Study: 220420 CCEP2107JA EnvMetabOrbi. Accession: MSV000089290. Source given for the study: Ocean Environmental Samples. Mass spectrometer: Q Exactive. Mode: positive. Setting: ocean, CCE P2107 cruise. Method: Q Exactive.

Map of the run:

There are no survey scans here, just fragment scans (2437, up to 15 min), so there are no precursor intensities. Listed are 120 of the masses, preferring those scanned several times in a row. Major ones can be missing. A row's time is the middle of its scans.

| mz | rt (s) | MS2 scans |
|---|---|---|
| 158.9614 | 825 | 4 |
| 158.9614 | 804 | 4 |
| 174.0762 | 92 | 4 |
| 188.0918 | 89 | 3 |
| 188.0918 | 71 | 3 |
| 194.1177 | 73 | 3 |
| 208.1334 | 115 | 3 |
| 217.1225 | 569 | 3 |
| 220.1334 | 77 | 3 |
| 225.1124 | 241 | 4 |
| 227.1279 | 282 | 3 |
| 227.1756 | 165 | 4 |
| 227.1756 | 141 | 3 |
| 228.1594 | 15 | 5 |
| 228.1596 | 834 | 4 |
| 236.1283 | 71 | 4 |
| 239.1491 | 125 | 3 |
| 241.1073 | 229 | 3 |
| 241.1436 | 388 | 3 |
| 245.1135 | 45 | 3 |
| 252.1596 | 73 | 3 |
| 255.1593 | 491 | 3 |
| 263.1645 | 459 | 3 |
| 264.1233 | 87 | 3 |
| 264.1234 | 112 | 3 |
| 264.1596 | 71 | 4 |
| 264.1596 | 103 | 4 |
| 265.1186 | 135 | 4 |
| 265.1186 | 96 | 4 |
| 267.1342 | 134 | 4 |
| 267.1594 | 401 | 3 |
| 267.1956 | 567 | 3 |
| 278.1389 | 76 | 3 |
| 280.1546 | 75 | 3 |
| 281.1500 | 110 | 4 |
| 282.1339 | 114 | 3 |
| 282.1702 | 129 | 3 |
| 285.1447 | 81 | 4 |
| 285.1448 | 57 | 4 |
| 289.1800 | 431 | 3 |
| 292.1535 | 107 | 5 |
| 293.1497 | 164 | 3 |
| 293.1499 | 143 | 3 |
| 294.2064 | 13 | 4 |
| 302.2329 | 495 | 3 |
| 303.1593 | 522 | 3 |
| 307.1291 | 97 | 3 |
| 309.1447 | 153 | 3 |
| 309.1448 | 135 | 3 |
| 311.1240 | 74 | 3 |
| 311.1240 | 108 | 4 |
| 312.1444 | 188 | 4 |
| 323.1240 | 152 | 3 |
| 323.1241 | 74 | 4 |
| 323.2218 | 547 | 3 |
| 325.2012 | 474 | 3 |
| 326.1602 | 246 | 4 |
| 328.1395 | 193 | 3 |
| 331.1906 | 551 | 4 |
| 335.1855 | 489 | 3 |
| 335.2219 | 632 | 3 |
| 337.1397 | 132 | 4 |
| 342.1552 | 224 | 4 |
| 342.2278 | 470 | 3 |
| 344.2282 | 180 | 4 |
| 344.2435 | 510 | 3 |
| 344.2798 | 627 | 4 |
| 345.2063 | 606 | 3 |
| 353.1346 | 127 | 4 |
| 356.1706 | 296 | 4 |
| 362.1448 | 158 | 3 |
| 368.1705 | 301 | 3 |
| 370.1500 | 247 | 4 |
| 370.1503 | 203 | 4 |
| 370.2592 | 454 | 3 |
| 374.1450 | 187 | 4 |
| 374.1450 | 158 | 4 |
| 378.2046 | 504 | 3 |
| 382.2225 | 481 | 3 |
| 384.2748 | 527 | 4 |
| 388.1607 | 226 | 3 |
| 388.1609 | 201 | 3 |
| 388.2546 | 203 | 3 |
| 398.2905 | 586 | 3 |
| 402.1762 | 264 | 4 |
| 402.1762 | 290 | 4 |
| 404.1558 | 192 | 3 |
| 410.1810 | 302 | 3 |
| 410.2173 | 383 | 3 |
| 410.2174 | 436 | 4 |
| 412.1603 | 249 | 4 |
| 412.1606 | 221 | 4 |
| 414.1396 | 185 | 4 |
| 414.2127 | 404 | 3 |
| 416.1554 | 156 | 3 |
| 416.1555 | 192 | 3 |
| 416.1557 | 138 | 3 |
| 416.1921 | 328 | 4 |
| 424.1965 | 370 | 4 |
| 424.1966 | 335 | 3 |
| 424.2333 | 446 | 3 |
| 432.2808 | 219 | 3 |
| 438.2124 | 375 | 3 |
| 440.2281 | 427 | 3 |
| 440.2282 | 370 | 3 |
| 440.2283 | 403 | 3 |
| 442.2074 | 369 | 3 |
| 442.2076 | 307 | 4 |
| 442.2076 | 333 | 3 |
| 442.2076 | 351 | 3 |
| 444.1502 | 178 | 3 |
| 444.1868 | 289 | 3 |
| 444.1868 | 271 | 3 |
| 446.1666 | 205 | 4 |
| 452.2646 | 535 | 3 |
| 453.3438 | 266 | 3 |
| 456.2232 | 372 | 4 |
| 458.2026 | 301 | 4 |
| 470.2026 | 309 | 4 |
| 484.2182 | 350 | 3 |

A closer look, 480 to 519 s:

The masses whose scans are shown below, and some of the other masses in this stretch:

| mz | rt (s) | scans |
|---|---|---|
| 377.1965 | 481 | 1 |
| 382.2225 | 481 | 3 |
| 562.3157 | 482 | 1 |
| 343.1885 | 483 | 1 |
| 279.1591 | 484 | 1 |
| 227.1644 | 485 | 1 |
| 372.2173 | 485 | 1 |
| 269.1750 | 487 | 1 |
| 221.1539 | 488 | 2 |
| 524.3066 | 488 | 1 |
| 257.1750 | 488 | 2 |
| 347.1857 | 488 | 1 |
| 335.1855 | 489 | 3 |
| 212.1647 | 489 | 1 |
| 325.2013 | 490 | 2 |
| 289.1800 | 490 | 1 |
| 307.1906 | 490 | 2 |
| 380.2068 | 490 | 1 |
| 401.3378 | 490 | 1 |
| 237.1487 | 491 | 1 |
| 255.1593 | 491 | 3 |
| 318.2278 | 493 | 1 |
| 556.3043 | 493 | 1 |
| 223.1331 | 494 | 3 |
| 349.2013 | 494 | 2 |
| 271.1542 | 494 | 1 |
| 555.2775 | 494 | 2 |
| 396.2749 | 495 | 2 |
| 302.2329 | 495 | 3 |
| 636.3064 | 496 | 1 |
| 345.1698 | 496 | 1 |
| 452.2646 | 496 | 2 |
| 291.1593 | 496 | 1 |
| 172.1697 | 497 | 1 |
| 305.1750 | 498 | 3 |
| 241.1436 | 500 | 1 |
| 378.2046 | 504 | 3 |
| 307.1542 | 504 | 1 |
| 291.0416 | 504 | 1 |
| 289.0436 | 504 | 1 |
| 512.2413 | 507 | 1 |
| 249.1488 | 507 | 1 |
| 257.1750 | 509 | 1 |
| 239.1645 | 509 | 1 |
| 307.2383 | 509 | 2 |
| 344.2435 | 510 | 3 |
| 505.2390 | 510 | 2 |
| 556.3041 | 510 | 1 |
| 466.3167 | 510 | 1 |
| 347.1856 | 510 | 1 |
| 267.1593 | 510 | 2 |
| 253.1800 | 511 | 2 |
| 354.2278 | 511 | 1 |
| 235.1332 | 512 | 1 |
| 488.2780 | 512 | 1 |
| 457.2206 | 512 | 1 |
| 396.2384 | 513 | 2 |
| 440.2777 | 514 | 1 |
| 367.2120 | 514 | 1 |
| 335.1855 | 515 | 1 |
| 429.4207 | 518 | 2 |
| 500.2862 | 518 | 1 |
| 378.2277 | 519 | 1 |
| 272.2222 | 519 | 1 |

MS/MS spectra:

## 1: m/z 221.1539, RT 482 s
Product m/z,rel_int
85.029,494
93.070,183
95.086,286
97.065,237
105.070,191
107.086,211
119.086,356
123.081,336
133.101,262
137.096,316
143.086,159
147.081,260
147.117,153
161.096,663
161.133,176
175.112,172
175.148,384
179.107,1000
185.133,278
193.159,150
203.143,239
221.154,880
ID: Composition C14H21O2+; not identified further.

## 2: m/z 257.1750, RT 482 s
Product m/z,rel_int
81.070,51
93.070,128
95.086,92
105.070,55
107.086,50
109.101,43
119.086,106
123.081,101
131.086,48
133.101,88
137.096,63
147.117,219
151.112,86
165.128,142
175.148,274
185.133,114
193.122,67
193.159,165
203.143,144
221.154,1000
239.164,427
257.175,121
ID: Precursor loses H2O to 239.164, 2 H2O to 221.154, 3 H2O to 203.143, CH2O2 + H2O to 193.159. Assigned ions: 239.164 C14H23O3+, 221.154 C14H21O2+, 203.143 C14H19O+, 193.159 C13H21O+, 175.148 C13H19+, 147.117 C11H15+. Tentatively the lipid FA 14:2;O2 (C14H24O4, [M+H]+).

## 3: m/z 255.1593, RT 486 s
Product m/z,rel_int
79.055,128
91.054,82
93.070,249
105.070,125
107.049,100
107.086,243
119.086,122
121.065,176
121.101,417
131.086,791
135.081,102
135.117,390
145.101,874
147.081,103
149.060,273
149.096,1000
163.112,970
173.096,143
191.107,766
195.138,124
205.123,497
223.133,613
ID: C14H23O4+; most likely C14H22O4 as [M+H]+. No structure assigned.

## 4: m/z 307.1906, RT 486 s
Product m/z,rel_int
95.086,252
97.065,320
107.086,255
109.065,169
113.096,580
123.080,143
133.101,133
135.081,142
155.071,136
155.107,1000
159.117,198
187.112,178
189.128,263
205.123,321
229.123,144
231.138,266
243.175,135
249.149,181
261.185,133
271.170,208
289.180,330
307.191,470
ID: Fragment formulas: 155.107 C9H15O2+, 113.096 C7H13O+. Composition C18H27O4+; not identified further.

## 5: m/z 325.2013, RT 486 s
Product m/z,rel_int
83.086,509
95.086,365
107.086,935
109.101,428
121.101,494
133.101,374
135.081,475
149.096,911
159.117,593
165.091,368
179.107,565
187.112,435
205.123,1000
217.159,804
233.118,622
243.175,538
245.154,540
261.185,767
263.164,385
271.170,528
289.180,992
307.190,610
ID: Assigned product ions: 289.180 C18H25O3+, 205.123 C13H17O2+, 149.096 C10H13O+, 107.086 C8H11+. Composition C18H29O5+; not identified further.

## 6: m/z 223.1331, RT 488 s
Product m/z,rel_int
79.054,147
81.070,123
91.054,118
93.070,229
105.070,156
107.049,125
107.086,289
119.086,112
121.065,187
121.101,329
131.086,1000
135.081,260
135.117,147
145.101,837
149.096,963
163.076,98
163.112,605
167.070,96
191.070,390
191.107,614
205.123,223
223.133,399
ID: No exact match. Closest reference: Methyl jasmonate, CCC=CCC1C(=O)CCC1CC(=O)OC ([M+H]+ 225.1485), shifted by -2.0157 (-H2). Ion C13H19O3+, neutral C13H18O3. Reads as two fewer hydrogens (one more ring or double bond). Treat the relationship as a lead only.

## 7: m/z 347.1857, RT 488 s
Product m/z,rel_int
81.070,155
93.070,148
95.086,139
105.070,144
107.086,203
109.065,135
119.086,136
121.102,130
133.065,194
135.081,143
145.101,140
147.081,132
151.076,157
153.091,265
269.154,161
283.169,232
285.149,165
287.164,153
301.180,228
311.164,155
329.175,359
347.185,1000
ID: Assigned product ions: 329.175 C20H25O4+, 301.180 C19H25O3+, 283.169 C19H23O2+, 153.091 C9H13O2+. Composition C20H27O5+; not identified further.

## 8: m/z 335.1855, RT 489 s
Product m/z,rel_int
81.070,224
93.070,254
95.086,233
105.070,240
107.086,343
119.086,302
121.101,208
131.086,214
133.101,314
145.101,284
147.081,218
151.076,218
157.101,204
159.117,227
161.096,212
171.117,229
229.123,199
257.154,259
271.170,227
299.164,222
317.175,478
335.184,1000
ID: Fragments: 317.175 C19H25O4+, 119.086 C9H11+, 107.086 C8H11+. Composition C19H27O5+; not identified further.

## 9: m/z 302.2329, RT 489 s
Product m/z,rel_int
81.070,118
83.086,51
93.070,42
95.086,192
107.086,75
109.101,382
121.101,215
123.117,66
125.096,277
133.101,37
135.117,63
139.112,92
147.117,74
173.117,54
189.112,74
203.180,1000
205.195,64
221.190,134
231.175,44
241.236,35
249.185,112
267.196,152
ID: Fragment formulas: 203.180 C15H23+, 109.101 C8H13+. Composition C16H32NO4+; not identified further.

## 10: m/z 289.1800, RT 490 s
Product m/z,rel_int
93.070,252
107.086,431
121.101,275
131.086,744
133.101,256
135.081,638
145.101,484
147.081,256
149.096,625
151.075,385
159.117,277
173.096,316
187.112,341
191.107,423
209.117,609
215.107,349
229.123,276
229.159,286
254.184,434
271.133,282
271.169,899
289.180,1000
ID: Composition C18H25O3+; not identified further.

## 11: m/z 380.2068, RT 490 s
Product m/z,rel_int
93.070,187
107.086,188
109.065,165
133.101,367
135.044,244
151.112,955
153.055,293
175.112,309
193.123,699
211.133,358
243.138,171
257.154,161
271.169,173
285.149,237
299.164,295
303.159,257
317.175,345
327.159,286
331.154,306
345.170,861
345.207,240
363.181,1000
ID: C20H30NO6+; most likely C20H26O6 as [M+NH4]+. No structure assigned.

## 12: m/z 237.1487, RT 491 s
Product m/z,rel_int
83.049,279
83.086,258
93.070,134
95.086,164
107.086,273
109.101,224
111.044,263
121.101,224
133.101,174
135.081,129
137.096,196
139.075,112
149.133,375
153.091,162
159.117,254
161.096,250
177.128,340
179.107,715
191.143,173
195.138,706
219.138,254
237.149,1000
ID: Assigned ions: 195.138 C12H19O2+, 179.107 C11H15O2+, 177.128 C12H17O+, 149.133 C11H17+, 107.086 C8H11+, 83.049 C5H7O+. C14H21O3+; most likely C14H20O3 as [M+H]+. No structure assigned.

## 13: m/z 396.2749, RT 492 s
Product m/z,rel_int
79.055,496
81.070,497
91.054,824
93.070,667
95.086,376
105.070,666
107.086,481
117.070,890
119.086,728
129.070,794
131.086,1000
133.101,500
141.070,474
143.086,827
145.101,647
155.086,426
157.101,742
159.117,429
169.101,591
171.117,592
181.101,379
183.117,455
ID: Assigned product ions: 143.086 C11H11+, 131.086 C10H11+, 117.070 C9H9+, 91.054 C7H7+. Composition C22H38NO5+; not identified further.

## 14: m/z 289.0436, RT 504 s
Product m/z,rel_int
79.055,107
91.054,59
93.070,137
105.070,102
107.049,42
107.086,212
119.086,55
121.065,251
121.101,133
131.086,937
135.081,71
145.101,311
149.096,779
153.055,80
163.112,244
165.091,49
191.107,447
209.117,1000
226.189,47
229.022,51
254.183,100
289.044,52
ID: C12H18BrO3+; most likely C12H17BrO3 as [M+H]+. No structure assigned.

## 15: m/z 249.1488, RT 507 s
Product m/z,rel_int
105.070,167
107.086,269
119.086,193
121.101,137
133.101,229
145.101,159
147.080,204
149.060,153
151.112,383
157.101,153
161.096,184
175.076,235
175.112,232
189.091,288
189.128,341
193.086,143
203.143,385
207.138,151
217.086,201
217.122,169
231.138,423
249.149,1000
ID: Composition C15H21O3+; not identified further.

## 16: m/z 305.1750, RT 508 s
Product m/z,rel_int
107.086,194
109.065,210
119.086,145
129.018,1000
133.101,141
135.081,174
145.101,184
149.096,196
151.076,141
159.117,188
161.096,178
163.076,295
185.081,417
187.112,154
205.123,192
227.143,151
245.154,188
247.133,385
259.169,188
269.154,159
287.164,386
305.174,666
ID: Composition C18H25O4+; not identified further.

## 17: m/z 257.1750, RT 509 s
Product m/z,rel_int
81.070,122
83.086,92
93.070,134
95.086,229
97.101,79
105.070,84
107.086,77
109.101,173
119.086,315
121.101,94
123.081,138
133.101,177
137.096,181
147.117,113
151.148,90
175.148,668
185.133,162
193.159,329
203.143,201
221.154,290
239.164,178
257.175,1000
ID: Precursor loses H2O to 239.164, 2 H2O to 221.154, 3 H2O to 203.143, CH2O2 + H2O to 193.159. Peaks explained: 193.159 C13H21O+, 175.148 C13H19+, 119.086 C9H11+. Tentatively the lipid FA 14:2;O2 (C14H24O4, [M+H]+).

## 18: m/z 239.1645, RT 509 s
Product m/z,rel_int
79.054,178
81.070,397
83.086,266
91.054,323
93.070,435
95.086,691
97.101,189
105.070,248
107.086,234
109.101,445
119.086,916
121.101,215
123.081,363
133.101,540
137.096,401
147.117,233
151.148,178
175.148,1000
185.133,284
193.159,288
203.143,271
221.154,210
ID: Elutes with scan 17, and the two masses fit one molecule, C14H24O4, as [M+H]+ there and [M+H-H2O]+ here. So this ion is probably C14H23O3+.

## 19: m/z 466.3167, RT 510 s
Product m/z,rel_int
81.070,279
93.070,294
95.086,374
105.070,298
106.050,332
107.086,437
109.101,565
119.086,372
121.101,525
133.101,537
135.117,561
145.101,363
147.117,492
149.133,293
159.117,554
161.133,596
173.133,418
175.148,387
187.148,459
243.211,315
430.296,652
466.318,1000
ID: Peaks explained: 430.296 C26H40NO4+, 161.133 C12H17+, 159.117 C12H15+, 147.117 C11H15+, 135.117 C10H15+, 109.101 C8H13+. Composition C26H44NO6+; not identified further.

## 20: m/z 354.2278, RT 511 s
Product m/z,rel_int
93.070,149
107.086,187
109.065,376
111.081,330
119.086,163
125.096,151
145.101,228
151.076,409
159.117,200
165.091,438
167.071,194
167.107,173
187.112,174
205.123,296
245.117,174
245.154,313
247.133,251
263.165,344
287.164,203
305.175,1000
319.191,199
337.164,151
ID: C19H32NO5+; most likely C19H28O5 as [M+NH4]+. No structure assigned.

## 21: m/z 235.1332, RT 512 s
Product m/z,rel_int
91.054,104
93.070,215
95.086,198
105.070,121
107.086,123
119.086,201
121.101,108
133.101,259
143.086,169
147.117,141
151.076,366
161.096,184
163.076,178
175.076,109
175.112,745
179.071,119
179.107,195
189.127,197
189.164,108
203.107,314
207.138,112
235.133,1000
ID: Composition C14H19O3+; not identified further.

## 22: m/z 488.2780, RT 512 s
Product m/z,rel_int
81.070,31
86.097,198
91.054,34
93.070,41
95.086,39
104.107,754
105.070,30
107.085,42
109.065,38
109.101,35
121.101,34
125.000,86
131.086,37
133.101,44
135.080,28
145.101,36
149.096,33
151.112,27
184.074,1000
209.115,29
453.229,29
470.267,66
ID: Assigned ions: 184.074 C5H15NO4P+, 104.107 C5H14NO+, 86.097 C5H12N+. Level 3: LPC 16:4 | C24H42NO7P | [M+H]+.

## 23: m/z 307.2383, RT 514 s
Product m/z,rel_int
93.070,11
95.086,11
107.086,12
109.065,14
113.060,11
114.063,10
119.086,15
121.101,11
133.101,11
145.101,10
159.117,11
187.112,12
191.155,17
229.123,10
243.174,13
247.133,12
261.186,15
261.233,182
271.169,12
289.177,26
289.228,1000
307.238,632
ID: Composition C18H31N2O2+; not identified further.

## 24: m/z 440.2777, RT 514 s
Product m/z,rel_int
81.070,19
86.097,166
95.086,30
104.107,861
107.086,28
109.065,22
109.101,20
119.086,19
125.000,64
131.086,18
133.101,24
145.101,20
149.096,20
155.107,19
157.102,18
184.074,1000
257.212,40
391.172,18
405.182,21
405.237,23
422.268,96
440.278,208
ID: Fragments are those of a lysophosphatidylcholine. Mass fits LPC 12:0, C20H42NO7P, as [M+H]+.

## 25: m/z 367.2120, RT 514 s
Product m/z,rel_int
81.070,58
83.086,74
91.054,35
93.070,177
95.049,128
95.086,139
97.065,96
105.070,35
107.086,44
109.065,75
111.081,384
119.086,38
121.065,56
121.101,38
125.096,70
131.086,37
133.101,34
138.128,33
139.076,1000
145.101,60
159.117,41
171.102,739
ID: Composition C20H31O6+; not identified further.

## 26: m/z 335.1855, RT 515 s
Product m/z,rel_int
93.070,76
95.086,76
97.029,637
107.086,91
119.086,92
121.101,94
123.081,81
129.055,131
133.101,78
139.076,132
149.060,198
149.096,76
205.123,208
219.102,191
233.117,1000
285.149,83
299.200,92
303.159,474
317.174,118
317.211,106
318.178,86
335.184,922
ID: Composition C19H27O5+; not identified further.

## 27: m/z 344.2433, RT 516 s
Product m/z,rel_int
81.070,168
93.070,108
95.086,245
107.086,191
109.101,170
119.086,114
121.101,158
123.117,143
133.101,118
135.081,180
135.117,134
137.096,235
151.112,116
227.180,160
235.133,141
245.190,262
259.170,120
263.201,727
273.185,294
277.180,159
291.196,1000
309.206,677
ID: Composition C18H34NO5+; not identified further.

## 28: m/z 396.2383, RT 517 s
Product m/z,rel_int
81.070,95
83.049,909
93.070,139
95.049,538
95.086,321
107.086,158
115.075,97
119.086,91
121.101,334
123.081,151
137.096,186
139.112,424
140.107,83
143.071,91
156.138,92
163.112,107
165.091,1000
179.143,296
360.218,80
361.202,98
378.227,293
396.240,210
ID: Composition C21H34NO6+; not identified further.

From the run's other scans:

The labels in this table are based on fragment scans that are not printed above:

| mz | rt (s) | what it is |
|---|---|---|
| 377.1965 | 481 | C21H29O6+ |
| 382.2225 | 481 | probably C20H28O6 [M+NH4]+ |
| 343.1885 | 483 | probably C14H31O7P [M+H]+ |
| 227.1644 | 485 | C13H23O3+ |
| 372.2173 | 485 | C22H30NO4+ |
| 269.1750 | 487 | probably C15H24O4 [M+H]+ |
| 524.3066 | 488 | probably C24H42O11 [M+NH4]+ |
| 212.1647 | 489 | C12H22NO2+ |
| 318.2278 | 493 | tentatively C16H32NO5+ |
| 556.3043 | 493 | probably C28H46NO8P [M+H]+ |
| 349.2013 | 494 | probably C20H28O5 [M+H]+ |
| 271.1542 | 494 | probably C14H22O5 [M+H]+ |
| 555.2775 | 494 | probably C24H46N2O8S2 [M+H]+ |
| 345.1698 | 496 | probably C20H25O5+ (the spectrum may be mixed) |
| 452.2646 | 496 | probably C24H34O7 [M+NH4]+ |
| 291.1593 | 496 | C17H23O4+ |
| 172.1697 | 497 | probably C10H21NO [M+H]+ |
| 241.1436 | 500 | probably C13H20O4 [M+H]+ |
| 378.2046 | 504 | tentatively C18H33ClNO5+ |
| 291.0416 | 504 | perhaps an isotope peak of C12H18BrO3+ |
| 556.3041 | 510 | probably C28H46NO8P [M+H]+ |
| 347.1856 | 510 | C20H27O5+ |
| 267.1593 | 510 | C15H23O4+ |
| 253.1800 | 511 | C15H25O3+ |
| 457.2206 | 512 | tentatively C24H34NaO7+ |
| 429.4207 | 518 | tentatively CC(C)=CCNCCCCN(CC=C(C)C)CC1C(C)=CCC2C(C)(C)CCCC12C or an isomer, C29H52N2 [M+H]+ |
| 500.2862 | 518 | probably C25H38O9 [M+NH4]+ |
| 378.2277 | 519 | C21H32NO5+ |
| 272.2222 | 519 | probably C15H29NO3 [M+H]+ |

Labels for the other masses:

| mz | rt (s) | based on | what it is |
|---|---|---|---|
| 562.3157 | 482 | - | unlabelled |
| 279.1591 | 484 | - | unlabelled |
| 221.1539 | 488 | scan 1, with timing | probably [M+H-2H2O]+ of the molecule that gives 257.1750 (tentatively FA 14:2;O2) |
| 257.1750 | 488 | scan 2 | tentatively FA 14:2;O2, C14H24O4 [M+H]+ |
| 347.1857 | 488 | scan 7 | C20H27O5+ |
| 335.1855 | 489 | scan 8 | C19H27O5+ |
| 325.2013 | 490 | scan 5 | C18H29O5+ |
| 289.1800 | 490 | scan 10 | C18H25O3+ |
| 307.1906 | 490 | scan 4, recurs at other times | C18H27O4+ (perhaps background, or a peak's tail) |
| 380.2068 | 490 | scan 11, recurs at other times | probably C20H26O6 [M+NH4]+ (perhaps background, or a peak's tail) |
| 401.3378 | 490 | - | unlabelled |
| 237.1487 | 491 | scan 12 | probably C14H20O3 [M+H]+ |
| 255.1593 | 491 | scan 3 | probably C14H22O4 [M+H]+ |
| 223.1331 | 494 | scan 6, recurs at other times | probably C13H18O3 [M+H]+ (perhaps background, or a peak's tail) |
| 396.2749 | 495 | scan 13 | C22H38NO5+ |
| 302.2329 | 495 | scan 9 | C16H32NO4+ |
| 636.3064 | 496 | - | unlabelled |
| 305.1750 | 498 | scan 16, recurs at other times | C18H25O4+ (perhaps background, or a peak's tail) |
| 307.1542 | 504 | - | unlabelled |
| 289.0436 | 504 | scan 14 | probably C12H17BrO3 [M+H]+ |
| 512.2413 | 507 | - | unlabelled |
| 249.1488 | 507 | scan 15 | C15H21O3+ |
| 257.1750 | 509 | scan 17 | tentatively FA 14:2;O2, C14H24O4 [M+H]+ |
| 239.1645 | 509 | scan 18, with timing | probably [M+H-H2O]+ of the molecule that gives 257.1750 (tentatively FA 14:2;O2) |
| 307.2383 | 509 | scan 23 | C18H31N2O2+ |
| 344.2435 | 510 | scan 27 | C18H34NO5+ |
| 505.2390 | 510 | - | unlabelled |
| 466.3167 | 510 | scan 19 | C26H44NO6+ |
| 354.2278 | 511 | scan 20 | probably C19H28O5 [M+NH4]+ |
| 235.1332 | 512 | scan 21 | C14H19O3+ |
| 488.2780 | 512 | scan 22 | LPC 16:4, C24H42NO7P [M+H]+ |
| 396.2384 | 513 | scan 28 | C21H34NO6+ |
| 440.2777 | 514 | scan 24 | LPC 12:0, C20H42NO7P [M+H]+ |
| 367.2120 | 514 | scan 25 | C20H31O6+ |
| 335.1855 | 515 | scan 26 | C19H27O5+ |

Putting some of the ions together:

- At 488 s, 2 masses probably come from one molecule, tentatively FA 14:2;O2 (C14H24O4): 257.1750 [M+H]+ and 221.1539 [M+H-2H2O]+.
- At 509 s, 2 masses probably come from one molecule, tentatively FA 14:2;O2 (C14H24O4): 257.1750 [M+H]+ and 239.1645 [M+H-H2O]+.